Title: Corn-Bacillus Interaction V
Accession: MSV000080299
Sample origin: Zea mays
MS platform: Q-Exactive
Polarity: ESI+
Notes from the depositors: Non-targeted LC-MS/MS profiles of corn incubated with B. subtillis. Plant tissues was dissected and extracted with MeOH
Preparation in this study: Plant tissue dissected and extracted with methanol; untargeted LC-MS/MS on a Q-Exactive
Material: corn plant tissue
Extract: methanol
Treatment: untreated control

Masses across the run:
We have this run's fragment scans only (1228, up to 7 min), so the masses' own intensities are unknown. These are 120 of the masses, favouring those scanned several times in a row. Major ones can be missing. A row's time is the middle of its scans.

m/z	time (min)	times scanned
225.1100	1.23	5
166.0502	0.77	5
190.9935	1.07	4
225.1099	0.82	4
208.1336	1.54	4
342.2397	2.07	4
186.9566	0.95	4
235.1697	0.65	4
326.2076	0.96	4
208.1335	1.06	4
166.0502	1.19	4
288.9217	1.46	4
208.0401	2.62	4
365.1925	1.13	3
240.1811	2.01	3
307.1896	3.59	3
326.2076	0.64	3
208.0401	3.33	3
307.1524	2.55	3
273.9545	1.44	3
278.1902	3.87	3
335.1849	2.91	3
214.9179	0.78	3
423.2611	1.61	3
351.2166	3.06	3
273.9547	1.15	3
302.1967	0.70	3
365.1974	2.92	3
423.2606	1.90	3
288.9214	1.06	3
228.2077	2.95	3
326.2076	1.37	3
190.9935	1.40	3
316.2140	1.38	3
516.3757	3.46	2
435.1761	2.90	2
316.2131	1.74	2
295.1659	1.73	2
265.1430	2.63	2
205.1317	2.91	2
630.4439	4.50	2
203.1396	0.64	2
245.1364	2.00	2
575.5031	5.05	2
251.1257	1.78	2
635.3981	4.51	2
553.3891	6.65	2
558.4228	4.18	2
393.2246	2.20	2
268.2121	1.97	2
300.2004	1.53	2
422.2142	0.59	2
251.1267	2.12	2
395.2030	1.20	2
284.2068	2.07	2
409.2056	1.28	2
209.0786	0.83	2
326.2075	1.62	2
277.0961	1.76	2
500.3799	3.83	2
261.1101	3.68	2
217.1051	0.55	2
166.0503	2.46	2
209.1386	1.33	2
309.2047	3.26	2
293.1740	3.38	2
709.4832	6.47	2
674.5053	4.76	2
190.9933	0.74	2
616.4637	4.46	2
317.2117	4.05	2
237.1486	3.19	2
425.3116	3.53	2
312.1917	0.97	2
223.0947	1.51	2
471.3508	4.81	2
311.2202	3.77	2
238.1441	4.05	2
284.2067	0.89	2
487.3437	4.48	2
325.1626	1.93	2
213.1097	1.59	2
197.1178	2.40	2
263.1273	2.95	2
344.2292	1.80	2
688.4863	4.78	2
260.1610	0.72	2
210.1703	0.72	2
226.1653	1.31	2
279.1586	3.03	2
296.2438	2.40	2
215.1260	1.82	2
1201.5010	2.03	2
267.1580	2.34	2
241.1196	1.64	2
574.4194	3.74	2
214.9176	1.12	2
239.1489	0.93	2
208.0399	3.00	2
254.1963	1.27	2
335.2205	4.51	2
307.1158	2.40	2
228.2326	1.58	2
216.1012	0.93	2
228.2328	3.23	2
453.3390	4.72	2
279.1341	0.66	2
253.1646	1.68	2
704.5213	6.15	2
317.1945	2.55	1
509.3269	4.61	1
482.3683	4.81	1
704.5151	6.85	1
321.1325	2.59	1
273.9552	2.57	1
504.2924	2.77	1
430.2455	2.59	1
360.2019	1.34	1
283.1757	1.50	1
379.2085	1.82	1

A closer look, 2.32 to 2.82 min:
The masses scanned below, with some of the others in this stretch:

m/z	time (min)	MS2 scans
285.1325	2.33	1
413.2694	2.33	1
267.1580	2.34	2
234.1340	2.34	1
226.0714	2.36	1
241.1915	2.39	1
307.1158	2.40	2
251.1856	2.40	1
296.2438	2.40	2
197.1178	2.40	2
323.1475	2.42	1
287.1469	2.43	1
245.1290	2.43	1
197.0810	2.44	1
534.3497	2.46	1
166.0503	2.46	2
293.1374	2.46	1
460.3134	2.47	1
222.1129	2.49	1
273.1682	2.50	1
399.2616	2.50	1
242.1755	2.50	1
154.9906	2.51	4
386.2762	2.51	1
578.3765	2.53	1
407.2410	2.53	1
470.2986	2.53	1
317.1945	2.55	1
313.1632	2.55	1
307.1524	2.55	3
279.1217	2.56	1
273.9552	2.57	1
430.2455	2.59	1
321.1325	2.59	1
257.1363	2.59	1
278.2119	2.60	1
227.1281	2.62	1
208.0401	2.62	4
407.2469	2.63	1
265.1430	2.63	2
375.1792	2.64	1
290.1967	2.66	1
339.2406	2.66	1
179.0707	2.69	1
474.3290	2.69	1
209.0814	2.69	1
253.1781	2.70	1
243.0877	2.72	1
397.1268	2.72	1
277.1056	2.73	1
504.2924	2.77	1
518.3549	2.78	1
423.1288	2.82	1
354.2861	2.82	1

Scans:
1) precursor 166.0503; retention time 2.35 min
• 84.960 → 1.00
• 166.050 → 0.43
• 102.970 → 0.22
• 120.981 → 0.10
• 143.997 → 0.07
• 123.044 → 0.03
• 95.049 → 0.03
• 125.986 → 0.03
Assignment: The ion is C8H8NO3+. May be an in-source fragment. Some main peaks are unassigned, so the spectrum may be mixed.

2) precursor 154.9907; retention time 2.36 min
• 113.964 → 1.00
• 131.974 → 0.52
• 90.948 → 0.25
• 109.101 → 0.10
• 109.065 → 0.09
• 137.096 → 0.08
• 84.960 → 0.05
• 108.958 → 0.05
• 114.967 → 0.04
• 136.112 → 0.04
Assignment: Probably not a sample metabolite as such: iron adduct ion, FeC4H7N2O+.

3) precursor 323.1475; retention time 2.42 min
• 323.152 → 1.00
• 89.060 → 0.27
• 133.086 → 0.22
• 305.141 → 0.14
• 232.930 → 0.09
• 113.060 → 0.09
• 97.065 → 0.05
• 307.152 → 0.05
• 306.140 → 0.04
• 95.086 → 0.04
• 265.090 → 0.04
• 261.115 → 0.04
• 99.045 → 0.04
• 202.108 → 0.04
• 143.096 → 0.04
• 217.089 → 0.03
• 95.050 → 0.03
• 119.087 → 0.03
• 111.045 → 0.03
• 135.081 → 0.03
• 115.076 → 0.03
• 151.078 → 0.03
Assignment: Formula candidates: C17H23O6+, score 0.73. The first would be C17H22O6 as [M+H]+. Assuming C17H23O6+: assigned product ions: 305.141 C17H21O5+, 135.081 C9H11O+, 133.086 C6H13O3+, 115.076 C6H11O2+, 113.060 C6H9O2+, 99.045 C5H7O2+, 97.065 C6H9O+, 95.086 C7H11+, 95.050 C6H7O+, 89.060 C4H9O2+. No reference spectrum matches.

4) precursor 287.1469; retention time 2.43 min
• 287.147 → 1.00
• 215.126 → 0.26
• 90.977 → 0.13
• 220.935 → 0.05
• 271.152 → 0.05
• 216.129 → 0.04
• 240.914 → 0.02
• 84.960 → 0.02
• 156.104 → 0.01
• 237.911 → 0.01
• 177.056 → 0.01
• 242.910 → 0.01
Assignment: Tentative composition C12H24NaO6+.

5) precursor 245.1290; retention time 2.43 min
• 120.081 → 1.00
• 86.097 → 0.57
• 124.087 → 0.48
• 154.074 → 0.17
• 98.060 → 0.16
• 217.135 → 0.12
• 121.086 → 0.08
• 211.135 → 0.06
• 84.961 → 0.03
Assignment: Precursor loses CO to 217.135. Low-mass fragments fit 120.081 C8H10N+, 86.097 C5H12N+. No formula scored well. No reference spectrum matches.

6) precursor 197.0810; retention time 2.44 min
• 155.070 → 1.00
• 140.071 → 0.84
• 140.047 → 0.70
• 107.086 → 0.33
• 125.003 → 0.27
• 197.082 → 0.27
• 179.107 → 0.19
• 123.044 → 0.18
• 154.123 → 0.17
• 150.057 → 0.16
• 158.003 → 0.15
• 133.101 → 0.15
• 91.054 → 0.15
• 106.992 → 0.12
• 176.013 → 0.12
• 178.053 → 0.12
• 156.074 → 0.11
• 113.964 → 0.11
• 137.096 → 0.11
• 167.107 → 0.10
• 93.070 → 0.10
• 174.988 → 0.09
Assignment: C10H13O4+; most likely C10H12O4 as [M+H]+. No structure assigned.

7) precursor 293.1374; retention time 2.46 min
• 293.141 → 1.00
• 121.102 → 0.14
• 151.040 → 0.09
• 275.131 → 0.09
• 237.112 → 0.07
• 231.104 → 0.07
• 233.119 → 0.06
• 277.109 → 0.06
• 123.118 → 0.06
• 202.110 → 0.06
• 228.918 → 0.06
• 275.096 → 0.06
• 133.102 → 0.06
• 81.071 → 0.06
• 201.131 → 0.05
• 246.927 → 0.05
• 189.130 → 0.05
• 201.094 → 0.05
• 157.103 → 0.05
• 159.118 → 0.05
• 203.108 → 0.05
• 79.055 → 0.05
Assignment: Tentative composition C16H21O5+. A better scan would help confirm this.

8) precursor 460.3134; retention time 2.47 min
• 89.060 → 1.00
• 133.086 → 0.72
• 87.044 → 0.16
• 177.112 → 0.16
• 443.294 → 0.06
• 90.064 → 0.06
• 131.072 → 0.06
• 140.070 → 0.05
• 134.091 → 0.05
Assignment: C20H46NO10+; most likely C20H42O10 as [M+NH4]+. No structure assigned.
Ranked candidates for C20H42O10 [M+NH4]+: OCCOCCOCCOCCOCCCCOCCOCCOCCOCCO (0.48) | PEG-10EO, CCOCCOCCOCCOCCOCCOCCOCCOCCOCCO (0.08) | not listed (0.44)
Peak assignments: m/z 177.112 C8H17O4+ | m/z 133.086 C6H13O3+ | m/z 89.060 C4H9O2+ | m/z 87.044 C4H7O2+

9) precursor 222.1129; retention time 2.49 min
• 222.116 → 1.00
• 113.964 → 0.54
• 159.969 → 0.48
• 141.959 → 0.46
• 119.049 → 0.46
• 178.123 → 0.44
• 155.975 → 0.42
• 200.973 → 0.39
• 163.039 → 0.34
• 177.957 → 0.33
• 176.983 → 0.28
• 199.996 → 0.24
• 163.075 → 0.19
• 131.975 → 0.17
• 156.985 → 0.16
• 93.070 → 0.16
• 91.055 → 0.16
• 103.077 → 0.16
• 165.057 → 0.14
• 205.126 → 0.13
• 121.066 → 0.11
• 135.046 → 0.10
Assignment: Precursor loses CO2 to 178.123, C3H9N to 163.039, C5H7NO3 to 93.070. Low-mass fragments fit 103.077 C5H11O2+, 93.070 C7H9+, 91.055 C7H7+. No formula scored well. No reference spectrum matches.

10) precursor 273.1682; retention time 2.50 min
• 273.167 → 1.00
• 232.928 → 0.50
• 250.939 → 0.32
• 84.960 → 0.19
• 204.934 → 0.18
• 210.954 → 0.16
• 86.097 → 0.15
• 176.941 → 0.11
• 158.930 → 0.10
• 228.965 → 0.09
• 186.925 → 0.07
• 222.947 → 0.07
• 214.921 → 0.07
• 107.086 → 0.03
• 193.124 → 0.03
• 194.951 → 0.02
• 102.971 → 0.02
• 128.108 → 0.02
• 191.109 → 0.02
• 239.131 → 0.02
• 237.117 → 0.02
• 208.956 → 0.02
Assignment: Reads as inorganic or metal-containing ion.

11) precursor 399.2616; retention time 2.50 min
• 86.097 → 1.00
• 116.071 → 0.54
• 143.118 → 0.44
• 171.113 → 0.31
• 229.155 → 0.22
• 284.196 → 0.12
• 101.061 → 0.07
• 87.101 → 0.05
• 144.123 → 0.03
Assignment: [M+H]+ of C19H34N4O5; a weak lead is Ile-Gly-Leu-Pro, CCC(C)C(N)C(=O)NCC(=O)NC(CC(C)C)C(=O)N1CCCC1C(=O)O or something close to it.
Peak assignments: m/z 284.196 C14H26N3O3+ | m/z 229.155 C11H21N2O3+ | m/z 171.113 C8H15N2O2+ | m/z 143.118 C7H15N2O+ | m/z 116.071 C5H10NO2+ | m/z 101.061 C5H9O2+ | m/z 86.097 C5H12N+

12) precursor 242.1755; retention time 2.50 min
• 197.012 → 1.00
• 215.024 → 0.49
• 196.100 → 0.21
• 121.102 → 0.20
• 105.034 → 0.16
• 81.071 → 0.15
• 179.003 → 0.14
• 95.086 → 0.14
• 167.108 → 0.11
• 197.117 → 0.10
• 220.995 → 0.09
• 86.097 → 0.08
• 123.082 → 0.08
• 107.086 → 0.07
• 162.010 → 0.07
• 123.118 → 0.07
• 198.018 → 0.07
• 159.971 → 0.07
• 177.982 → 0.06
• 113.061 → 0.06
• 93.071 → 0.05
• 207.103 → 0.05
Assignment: Tentative composition C13H24NO3+. Some main peaks are unassigned, so the spectrum may be mixed.

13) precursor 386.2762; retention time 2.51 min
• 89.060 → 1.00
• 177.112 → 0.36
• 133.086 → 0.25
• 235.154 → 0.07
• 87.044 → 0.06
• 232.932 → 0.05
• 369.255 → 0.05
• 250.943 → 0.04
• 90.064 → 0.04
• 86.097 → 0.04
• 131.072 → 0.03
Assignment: C17H40NO8+; most likely C17H36O8 as [M+NH4]+. No structure assigned.
Ranked candidates for C17H36O8 [M+NH4]+: CC(O)COC(C)COC(C)COCCOCCOCCOCCO (in silico) (0.07) | CC(CO)OCC(C)OCC(C)OCCOCCOCCOCCO (in silico) (0.06) | not listed (0.87)
Peak assignments: m/z 177.112 C8H17O4+ | m/z 133.086 C6H13O3+ | m/z 89.060 C4H9O2+ | m/z 87.044 C4H7O2+

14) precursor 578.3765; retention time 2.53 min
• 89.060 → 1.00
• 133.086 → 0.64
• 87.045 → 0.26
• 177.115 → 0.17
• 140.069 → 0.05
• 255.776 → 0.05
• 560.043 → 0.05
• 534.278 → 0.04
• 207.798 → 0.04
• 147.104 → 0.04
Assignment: C25H56NO13+; most likely C25H52O13 as [M+NH4]+. No structure assigned.
Ranked candidates for C25H52O13 [M+NH4]+: COCCOCCOCCOCCOCCOCCOCCOCCOCCOCCOCCOCCO (0.19) | CC(O)COCCOCCOCCOCCOCCOCCOCCOCCOCCOCCOCCO (0.11) | not listed (0.70)
Peak assignments: m/z 177.115 C11H15NO+• | m/z 133.086 C6H13O3+ | m/z 89.060 C4H9O2+ | m/z 87.045 C4H7O2+

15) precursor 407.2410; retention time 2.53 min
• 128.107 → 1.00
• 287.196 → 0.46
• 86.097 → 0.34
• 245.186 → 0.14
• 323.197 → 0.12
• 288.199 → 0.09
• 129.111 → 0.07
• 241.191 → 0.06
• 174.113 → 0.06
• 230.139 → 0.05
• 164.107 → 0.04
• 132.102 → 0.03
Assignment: Precursor loses C6H10O5 to 245.186. Low-mass fragments fit 86.097 C5H12N+. No formula scored well. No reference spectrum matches.

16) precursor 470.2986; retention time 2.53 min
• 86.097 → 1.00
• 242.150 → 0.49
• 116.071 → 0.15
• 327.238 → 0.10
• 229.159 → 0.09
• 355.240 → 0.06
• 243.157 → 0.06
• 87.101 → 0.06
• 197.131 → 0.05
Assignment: C22H40N5O6+; most likely C22H39N5O6 as [M+H]+. No structure assigned.
Peak assignments: m/z 327.238 C16H31N4O3+ | m/z 242.150 C11H20N3O3+ | m/z 229.159 C16H21O+ | m/z 116.071 C5H10NO2+ | m/z 86.097 C5H12N+

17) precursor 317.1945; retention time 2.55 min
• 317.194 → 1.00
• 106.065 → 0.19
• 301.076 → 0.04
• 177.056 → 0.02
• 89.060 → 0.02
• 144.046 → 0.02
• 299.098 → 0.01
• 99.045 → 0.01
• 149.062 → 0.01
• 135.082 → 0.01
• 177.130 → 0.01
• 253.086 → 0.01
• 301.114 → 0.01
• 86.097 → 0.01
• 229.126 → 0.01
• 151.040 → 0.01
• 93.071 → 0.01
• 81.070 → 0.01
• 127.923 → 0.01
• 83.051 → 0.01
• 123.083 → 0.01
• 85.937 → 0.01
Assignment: Low-mass fragments fit 135.082 C9H11O+, 106.065 C7H8N+, 99.045 C5H7O2+, 93.071 C7H9+, 89.060 C4H9O2+, 86.097 C5H12N+, 81.070 C6H9+. No formula scored well. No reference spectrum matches.

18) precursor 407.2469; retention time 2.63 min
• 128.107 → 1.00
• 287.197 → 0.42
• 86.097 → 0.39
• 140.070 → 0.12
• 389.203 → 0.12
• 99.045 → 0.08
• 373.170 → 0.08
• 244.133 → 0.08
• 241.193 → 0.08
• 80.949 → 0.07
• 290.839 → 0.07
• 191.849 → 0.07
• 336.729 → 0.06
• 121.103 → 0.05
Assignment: Low-mass fragments fit 99.045 C5H7O2+, 86.097 C5H12N+. No formula scored well. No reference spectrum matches.

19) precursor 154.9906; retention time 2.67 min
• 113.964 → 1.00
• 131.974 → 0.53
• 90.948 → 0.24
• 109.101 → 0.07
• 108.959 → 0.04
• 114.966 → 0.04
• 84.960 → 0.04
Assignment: Reads as inorganic or metal-containing ion.

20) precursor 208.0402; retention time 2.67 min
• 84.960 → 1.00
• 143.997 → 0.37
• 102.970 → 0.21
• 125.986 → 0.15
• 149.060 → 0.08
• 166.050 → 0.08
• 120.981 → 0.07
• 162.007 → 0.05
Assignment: Probably not a sample metabolite as such: calcium adduct ion, CaC7H10N3O2+.

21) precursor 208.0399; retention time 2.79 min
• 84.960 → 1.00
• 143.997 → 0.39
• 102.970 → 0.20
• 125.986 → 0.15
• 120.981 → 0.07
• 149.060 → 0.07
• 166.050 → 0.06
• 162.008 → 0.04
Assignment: Probably not a sample metabolite as such: calcium adduct ion, CaC7H10N3O2+.

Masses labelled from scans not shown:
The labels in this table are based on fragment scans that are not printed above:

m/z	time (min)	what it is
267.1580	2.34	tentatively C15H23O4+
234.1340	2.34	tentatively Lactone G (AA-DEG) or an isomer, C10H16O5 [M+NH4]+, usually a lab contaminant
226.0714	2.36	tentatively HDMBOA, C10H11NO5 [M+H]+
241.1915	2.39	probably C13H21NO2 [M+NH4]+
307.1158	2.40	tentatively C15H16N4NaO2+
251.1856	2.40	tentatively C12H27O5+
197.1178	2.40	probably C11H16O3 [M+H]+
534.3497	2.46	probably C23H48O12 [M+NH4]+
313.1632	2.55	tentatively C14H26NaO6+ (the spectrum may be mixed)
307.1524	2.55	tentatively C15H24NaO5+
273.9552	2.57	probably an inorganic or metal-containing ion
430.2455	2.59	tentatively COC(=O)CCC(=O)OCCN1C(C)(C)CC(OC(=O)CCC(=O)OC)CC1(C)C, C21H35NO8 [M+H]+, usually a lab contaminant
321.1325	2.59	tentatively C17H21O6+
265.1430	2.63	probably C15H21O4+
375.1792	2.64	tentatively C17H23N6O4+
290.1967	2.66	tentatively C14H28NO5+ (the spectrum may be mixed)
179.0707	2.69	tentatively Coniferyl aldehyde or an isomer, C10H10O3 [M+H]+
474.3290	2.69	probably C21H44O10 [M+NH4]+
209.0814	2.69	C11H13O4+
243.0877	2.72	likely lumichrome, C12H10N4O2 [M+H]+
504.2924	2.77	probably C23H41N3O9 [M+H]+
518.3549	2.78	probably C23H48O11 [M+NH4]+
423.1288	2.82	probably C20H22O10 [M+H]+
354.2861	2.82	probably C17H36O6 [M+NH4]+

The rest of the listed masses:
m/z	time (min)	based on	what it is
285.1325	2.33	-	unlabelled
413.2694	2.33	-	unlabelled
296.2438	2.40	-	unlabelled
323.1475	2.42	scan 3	unlabelled
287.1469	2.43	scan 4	tentatively C12H24NaO6+
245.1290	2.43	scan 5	unlabelled
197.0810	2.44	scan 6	probably C10H12O4 [M+H]+
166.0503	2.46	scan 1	probably C8H8NO3+ (the spectrum may be mixed)
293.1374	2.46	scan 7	tentatively C16H21O5+
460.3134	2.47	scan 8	probably C20H42O10 [M+NH4]+, in a PEG-type series, so probably a contaminant
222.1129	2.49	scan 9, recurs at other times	unlabelled (perhaps background, or a peak's tail)
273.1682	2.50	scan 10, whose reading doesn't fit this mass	unlabelled
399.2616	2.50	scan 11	tentatively Ile-Gly-Leu-Pro or an isomer, C19H34N4O5 [M+H]+
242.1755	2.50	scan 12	tentatively C13H24NO3+ (the spectrum may be mixed)
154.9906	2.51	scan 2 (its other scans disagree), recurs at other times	probably an iron adduct ion (perhaps background, or a peak's tail)
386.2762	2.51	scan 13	probably C17H36O8 [M+NH4]+
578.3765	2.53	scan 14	probably C25H52O13 [M+NH4]+
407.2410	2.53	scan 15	unlabelled
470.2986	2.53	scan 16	probably C22H39N5O6 [M+H]+
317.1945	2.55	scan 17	unlabelled
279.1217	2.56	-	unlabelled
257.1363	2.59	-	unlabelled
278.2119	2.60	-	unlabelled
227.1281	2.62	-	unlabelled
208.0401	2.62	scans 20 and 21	probably a calcium adduct ion
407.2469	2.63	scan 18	unlabelled
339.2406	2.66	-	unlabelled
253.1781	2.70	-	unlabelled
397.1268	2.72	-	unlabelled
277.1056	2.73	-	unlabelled